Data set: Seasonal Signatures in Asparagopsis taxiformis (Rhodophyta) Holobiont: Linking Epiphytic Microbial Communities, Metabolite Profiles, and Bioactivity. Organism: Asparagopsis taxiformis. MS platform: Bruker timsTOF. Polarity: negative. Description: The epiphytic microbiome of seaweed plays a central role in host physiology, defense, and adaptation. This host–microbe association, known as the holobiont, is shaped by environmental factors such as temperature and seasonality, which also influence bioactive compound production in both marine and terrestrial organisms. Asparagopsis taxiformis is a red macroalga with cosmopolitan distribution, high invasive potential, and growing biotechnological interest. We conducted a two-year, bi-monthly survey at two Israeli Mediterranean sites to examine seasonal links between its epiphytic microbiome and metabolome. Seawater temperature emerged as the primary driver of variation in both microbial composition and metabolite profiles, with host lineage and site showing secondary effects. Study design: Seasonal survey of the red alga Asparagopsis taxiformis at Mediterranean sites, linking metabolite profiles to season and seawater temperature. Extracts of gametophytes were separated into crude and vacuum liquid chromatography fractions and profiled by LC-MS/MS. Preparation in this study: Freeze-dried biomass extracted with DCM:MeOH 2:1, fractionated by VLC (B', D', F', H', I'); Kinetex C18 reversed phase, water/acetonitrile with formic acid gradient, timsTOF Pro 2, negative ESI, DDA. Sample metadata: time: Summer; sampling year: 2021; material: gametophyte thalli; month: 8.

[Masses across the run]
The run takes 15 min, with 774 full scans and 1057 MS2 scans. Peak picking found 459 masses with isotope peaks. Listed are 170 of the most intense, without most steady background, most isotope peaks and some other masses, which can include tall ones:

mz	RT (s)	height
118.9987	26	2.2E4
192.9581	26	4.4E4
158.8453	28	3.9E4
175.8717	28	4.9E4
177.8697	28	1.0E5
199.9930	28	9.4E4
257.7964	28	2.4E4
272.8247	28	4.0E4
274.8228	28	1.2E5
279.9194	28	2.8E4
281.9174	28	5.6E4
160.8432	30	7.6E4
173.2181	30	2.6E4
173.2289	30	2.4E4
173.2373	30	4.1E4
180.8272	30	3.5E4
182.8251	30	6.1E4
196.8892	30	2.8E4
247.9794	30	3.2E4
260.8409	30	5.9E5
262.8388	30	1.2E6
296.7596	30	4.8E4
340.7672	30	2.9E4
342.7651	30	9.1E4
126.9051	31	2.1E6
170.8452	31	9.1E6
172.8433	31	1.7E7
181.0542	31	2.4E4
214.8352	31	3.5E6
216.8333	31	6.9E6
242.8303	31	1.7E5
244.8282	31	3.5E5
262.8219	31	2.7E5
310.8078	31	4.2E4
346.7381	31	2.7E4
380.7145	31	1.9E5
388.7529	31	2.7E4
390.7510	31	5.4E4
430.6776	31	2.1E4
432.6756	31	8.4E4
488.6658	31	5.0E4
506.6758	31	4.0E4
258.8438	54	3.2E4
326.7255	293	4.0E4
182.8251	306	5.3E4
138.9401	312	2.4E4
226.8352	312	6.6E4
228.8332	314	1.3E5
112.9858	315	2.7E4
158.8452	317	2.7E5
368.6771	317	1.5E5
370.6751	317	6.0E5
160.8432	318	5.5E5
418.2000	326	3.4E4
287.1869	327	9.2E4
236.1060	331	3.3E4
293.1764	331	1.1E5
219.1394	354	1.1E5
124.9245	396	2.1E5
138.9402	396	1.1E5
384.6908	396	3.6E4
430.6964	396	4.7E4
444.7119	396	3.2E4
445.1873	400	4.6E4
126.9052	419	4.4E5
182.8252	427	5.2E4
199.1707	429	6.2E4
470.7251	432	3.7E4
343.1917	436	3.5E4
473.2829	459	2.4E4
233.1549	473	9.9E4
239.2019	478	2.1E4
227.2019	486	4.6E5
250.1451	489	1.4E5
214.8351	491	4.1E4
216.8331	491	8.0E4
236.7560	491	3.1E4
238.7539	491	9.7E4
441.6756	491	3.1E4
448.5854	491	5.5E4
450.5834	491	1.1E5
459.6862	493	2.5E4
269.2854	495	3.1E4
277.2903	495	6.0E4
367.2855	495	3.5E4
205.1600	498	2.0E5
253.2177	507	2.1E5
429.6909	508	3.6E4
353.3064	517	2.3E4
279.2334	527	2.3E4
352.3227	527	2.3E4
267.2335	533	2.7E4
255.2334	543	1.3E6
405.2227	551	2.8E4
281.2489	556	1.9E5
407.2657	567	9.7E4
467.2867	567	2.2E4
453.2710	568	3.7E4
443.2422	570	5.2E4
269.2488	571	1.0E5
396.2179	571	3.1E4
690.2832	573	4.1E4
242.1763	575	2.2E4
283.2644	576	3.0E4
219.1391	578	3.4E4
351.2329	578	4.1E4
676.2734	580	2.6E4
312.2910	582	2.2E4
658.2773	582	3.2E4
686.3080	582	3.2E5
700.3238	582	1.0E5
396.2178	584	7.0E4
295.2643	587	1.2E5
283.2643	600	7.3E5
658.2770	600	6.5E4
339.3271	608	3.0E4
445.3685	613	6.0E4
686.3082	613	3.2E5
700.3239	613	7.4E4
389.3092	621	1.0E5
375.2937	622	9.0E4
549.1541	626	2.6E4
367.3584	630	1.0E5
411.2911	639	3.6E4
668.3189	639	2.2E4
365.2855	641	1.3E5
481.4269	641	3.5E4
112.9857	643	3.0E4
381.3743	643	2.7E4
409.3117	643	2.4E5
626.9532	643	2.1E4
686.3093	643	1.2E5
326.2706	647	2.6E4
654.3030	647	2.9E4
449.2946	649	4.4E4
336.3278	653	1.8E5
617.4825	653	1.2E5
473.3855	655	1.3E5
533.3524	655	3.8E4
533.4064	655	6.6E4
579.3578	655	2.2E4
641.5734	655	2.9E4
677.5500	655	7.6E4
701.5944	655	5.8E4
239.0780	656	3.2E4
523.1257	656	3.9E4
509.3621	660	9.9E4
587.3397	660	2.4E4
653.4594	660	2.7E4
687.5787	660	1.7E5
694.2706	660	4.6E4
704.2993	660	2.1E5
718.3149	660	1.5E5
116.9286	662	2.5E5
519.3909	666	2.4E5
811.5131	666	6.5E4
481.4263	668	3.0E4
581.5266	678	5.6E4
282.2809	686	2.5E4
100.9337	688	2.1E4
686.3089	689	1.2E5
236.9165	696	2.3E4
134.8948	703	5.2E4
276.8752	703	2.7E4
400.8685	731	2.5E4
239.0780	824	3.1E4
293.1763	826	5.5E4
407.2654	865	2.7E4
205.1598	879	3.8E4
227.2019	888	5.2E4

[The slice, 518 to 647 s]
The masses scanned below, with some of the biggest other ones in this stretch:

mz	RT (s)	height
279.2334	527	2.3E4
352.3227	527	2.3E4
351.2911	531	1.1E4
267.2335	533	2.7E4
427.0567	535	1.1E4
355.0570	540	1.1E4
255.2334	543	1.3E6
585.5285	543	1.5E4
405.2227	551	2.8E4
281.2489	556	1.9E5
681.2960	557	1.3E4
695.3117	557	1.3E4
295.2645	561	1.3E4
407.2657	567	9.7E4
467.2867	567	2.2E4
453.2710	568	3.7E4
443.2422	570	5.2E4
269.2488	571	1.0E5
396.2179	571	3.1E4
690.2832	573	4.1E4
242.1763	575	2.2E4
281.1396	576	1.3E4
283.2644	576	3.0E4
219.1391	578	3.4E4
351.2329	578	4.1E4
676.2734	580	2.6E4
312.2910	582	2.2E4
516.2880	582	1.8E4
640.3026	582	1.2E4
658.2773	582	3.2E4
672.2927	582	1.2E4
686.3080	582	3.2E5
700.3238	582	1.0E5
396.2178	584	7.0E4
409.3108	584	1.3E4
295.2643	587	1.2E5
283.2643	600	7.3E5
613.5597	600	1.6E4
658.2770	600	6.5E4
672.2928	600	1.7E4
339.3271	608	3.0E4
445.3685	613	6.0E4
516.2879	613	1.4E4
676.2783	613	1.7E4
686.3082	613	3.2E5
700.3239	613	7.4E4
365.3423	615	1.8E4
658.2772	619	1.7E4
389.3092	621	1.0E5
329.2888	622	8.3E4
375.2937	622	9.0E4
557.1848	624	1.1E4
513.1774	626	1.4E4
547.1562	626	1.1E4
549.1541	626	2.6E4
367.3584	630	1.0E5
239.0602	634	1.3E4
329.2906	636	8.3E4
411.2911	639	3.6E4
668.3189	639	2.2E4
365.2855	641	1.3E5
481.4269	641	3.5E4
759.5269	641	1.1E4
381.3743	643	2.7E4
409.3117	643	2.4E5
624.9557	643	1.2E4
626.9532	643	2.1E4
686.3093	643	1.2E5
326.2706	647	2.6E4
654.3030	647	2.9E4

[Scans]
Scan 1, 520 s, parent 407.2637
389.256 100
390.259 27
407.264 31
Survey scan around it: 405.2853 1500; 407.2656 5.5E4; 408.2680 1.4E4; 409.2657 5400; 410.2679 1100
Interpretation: Best ion formula, uncertain: C20H39O8-. A better scan would help confirm this.

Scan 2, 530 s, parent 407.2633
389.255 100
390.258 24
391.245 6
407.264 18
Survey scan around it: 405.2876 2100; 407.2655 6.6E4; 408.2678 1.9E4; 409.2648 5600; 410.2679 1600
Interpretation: Best ion formula, uncertain: C20H39O8-. A better scan would help confirm this.
Peak formulas, by exact mass:
- 389.255 C20H37O7-
- 407.264 C20H39O8- (precursor)

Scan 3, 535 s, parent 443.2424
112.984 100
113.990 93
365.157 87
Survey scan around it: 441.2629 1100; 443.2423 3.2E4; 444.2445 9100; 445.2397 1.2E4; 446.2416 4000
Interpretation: This mass peaks at the same time as that of scan 1, and together they fit one molecule, C20H40O8, as [M-H]- there and [M+Cl]- here. Going by this scan only: Ion formula C26H35O6-; adduct and structure open. A better scan would help confirm this. Much of the strong signal is not assigned to this ion.

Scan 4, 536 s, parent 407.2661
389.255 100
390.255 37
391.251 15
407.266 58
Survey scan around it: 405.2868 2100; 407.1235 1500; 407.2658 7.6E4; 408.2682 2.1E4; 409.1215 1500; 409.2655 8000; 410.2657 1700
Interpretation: Best ion formula, uncertain: C20H39O8-. A better scan would help confirm this.
Peak formulas, by exact mass:
- 389.255 C20H37O7-
- 407.266 C20H39O8- (precursor)

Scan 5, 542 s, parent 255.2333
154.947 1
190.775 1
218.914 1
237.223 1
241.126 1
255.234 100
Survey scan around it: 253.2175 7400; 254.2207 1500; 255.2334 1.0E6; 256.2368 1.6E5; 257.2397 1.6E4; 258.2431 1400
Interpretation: Best ion formula, uncertain: C16H31O2-.

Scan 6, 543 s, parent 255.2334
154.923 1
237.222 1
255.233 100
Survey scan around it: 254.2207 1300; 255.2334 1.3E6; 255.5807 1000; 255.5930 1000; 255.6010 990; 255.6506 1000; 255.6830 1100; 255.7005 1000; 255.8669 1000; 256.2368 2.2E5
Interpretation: Ion formula C16H31O2-; adduct and structure open. A better scan would help confirm this.
Peak formulas, by exact mass:
- 237.222 C16H29O-
- 255.233 C16H31O2- (precursor)

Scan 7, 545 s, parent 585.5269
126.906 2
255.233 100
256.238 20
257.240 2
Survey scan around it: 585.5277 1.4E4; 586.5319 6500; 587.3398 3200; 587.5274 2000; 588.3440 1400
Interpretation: Formula candidates: C39H69O3- 0.53. The first would be C39H70O3 as [M-H]-.

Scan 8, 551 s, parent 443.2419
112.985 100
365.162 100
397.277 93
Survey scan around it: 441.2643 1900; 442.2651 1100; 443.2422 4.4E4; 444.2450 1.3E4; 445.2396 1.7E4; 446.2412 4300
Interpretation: This mass peaks at the same time as that of scan 1, and together they fit one molecule, C20H40O8, as [M-H]- there and [M+Cl]- here. So this ion is probably C20H40ClO8-.

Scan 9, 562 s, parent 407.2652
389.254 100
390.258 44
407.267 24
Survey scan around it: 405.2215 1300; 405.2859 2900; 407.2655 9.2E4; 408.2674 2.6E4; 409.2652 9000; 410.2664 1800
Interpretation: Best ion formula, uncertain: C20H39O8-. A better scan would help confirm this.
Peak formulas, by exact mass:
- 389.254 C20H37O7-
- 407.267 C20H39O8- (precursor)

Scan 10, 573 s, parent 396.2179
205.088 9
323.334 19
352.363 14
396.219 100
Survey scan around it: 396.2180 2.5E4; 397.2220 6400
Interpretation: Best ion formula, uncertain: C24H30NO4-.

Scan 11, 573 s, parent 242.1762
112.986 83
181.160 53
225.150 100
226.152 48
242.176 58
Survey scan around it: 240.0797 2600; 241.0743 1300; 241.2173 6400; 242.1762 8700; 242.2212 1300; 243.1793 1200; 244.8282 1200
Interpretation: C13H24NO3-; most likely C13H25NO3 as [M-H]-. No structure assigned. Likely class: Fatty Acyls.
Ranked candidates for C13H25NO3 [M-H]-:
- 13-amino-13-oxotridecanoic acid, NC(=O)CCCCCCCCCCCC(=O)O (in silico) (18%)
- other (82%)
Peak formulas, by exact mass:
- 181.160 C12H21O-
- 225.150 C13H21O3-
- 242.176 C13H24NO3- (precursor)

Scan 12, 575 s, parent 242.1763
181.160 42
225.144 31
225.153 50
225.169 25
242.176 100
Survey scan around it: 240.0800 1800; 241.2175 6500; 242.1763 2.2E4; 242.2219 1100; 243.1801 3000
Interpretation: Best ion formula, uncertain: C13H24NO3-.

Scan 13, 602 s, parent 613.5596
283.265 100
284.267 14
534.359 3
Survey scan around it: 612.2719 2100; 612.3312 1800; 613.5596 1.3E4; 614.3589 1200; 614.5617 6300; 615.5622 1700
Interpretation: Formula candidates: C41H73O3- 0.26.

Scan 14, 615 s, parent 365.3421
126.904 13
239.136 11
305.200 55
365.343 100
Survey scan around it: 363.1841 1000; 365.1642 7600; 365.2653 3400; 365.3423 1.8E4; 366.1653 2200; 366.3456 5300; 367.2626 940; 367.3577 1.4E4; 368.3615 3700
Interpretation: Best ion formula, uncertain: C24H45O2-.

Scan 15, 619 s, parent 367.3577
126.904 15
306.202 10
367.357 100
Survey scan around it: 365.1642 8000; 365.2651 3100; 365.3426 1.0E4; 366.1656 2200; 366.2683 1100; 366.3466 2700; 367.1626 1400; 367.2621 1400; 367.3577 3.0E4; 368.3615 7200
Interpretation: Best ion formula, uncertain: C24H47O2-.

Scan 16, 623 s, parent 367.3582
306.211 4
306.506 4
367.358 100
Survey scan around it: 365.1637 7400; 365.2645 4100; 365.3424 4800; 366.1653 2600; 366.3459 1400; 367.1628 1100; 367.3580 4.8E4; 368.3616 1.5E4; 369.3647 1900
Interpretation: Best ion formula, uncertain: C24H47O2-. A better scan would help confirm this.

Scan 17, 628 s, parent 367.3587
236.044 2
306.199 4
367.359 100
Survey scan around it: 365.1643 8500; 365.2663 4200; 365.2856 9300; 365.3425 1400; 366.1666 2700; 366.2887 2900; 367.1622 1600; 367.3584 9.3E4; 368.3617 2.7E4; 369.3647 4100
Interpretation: Best ion formula, uncertain: C24H47O2-. A better scan would help confirm this.

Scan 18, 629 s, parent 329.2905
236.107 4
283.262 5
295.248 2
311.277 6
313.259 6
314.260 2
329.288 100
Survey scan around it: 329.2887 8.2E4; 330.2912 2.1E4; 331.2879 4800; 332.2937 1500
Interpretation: Best ion formula, uncertain: C19H38NO3-. The selected precursor is its M+1 isotope peak.

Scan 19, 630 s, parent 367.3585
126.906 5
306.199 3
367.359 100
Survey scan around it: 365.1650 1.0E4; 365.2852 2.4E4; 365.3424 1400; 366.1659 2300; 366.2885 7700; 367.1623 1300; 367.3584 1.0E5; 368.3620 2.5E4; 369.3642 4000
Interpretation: Best ion formula, uncertain: C24H47O2-.

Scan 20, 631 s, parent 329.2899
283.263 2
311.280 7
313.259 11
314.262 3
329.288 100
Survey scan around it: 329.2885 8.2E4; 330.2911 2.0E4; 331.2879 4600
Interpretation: Best ion formula, uncertain: C20H41OS-. A better scan would help confirm this.

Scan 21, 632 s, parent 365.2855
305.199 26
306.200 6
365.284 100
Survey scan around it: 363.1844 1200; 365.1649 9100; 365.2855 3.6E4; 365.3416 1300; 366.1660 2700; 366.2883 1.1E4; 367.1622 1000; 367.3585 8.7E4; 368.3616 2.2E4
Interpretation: Ion formula C26H37O-; adduct and structure open. Another ion of the same compound would help confirm this.

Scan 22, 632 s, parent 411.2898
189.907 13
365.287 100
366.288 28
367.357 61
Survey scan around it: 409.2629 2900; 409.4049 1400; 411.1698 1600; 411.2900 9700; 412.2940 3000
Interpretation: Ion formula C27H39O3-; adduct and structure open. A better scan would help confirm this. Much of the strong signal is not assigned to this ion.

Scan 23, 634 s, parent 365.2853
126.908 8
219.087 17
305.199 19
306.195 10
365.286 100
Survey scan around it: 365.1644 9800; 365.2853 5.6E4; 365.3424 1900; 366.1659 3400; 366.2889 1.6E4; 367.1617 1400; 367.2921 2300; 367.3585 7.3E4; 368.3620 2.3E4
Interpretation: Best ion formula, uncertain: C26H37O-. Another ion of the same compound would help confirm this.

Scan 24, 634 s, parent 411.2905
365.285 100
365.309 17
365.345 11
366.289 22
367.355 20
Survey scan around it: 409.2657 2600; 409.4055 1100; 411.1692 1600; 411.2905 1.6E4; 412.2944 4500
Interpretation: Ion formula C27H39O3-; adduct and structure open. A better scan would help confirm this.
Peak formulas, by exact mass:
- 365.285 C26H37O-

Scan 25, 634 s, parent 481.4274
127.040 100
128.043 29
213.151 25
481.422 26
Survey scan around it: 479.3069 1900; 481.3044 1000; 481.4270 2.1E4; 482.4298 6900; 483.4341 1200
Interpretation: Best ion formula, uncertain: C30H57O4-. Likely class: Fatty Acyls.
Ranked candidates for C30H58O4 [M-H]-:
- 6-oxo-6-tetracosan-12-yloxyhexanoic acid, CCCCCCCCCCCCC(CCCCCCCCCCC)OC(=O)CCCCC(=O)O (26%)
- 6-oxo-6-tetracosan-11-yloxyhexanoic acid, CCCCCCCCCCCCCC(CCCCCCCCCC)OC(=O)CCCCC(=O)O (6%)
- 6-(2-methyltricosan-10-yloxy)-6-oxohexanoic acid, CCCCCCCCCCCCCC(CCCCCCCC(C)C)OC(=O)CCCCC(=O)O (6%)
- other (62%)
Peak formulas, by exact mass:
- 127.040 C6H7O3-
- 481.422 C30H57O4- (precursor)

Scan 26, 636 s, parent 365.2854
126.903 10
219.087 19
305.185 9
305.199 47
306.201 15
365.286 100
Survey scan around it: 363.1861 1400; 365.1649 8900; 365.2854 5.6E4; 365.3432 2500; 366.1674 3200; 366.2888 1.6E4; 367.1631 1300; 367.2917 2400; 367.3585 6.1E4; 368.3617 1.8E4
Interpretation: Best ion formula, uncertain: C26H37O-. Another ion of the same compound would help confirm this.

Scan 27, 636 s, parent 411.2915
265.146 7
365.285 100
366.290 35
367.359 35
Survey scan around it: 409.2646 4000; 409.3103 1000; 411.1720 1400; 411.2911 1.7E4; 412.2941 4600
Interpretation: Ion formula C27H39O3-; adduct and structure open. A better scan would help confirm this.
Peak formulas, by exact mass:
- 365.285 C26H37O-

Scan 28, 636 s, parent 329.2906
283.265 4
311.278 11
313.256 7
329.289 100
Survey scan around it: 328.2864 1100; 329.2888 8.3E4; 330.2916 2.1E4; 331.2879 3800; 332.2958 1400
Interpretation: Best ion formula, uncertain: C19H38NO3-. The selected precursor is its M+1 isotope peak.

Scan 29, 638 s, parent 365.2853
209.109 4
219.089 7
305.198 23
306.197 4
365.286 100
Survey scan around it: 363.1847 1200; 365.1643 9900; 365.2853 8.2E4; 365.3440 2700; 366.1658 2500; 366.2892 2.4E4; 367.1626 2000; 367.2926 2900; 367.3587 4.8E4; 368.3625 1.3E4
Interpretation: Best ion formula, uncertain: C26H37O-. Another ion of the same compound would help confirm this.

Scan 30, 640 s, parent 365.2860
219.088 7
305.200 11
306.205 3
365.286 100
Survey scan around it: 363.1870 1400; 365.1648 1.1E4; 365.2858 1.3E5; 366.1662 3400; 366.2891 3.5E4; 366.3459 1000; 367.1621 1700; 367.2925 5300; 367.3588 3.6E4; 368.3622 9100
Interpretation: Best ion formula, uncertain: C26H37O-. Another ion of the same compound would help confirm this.

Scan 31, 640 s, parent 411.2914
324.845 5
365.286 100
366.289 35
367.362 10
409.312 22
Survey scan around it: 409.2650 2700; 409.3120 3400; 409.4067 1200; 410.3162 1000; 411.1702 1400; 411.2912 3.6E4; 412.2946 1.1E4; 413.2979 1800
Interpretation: Ion formula C27H39O3-; adduct and structure open. A better scan would help confirm this.
Peak formulas, by exact mass:
- 365.286 C26H37O-

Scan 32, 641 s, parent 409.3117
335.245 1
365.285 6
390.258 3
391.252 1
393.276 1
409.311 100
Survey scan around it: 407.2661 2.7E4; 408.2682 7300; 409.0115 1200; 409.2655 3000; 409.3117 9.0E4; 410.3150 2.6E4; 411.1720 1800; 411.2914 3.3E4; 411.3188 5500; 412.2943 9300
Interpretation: Ion formula C28H41O2-; adduct and structure open.
Peak formulas, by exact mass:
- 365.285 C26H37O-
- 409.311 C28H41O2- (precursor)

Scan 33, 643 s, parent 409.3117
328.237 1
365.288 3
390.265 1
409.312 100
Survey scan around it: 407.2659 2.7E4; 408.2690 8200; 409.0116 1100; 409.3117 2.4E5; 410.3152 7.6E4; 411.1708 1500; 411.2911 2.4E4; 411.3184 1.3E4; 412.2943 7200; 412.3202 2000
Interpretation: Best ion formula, uncertain: C28H41O2-. A better scan would help confirm this.

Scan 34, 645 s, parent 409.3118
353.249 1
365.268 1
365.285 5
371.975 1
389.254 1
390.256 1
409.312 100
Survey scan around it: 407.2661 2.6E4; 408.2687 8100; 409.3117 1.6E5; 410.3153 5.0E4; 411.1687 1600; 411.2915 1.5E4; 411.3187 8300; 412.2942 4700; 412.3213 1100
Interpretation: Ion formula C28H41O2-; adduct and structure open.
Peak formulas, by exact mass:
- 353.249 C24H33O2-
- 365.285 C26H37O-
- 409.312 C28H41O2- (precursor)

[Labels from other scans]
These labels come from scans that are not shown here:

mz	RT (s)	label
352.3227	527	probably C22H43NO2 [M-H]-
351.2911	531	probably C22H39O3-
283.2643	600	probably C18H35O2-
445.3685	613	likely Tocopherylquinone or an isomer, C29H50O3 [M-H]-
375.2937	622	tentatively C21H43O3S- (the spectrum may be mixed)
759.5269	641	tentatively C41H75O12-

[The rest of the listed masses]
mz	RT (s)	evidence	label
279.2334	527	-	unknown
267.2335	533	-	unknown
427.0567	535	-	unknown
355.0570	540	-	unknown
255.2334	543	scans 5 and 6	tentatively C16H31O2-
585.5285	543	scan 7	unknown
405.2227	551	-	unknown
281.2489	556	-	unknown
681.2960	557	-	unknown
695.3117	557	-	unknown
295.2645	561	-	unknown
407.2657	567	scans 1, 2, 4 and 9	tentatively C20H39O8-, which with 453.2710 fits [M-H]- of C20H40O8
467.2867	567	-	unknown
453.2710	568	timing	probably [M+HCOO]- of the molecule that gives 407.2657 (tentatively C20H40O8)
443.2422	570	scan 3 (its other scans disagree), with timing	probably C26H35O6- (the spectrum may be mixed), though it may just be [M+Cl]- of the molecule that gives 407.2657 (tentatively C20H40O8)
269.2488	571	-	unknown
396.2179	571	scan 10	tentatively C24H30NO4-
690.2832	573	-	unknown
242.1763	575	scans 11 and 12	probably C13H25NO3 [M-H]-
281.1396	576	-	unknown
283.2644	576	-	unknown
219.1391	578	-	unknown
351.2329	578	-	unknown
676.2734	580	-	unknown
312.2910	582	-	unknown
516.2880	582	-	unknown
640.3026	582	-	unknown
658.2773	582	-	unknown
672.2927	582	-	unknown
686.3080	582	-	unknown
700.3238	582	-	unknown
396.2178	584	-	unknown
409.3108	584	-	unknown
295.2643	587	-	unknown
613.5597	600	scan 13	unknown
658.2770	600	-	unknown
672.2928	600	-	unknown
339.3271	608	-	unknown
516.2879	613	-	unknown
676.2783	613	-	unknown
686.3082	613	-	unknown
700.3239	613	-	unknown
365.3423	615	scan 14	tentatively C24H45O2-
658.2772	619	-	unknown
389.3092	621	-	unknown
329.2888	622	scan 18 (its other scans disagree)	perhaps an isotope peak of C19H38NO3-
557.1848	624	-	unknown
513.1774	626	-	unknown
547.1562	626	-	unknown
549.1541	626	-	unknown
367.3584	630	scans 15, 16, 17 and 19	tentatively C24H47O2-
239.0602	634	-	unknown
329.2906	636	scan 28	perhaps an isotope peak of C19H38NO3-
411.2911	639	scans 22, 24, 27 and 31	probably C27H39O3- (the spectrum may be mixed)
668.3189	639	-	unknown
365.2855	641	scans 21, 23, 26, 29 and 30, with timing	C26H37O-, probably an in-source fragment of the molecule that gives 409.3117 (C28H41O2-)
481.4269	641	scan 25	tentatively C30H57O4-
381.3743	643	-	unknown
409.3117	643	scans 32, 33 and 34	C28H41O2-
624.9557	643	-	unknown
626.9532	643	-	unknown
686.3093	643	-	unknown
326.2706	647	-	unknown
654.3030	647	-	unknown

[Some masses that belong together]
- At 567 s, 2 masses probably come from one molecule, C20H40O8: 407.2657 [M-H]- and 453.2710 [M+HCOO]-.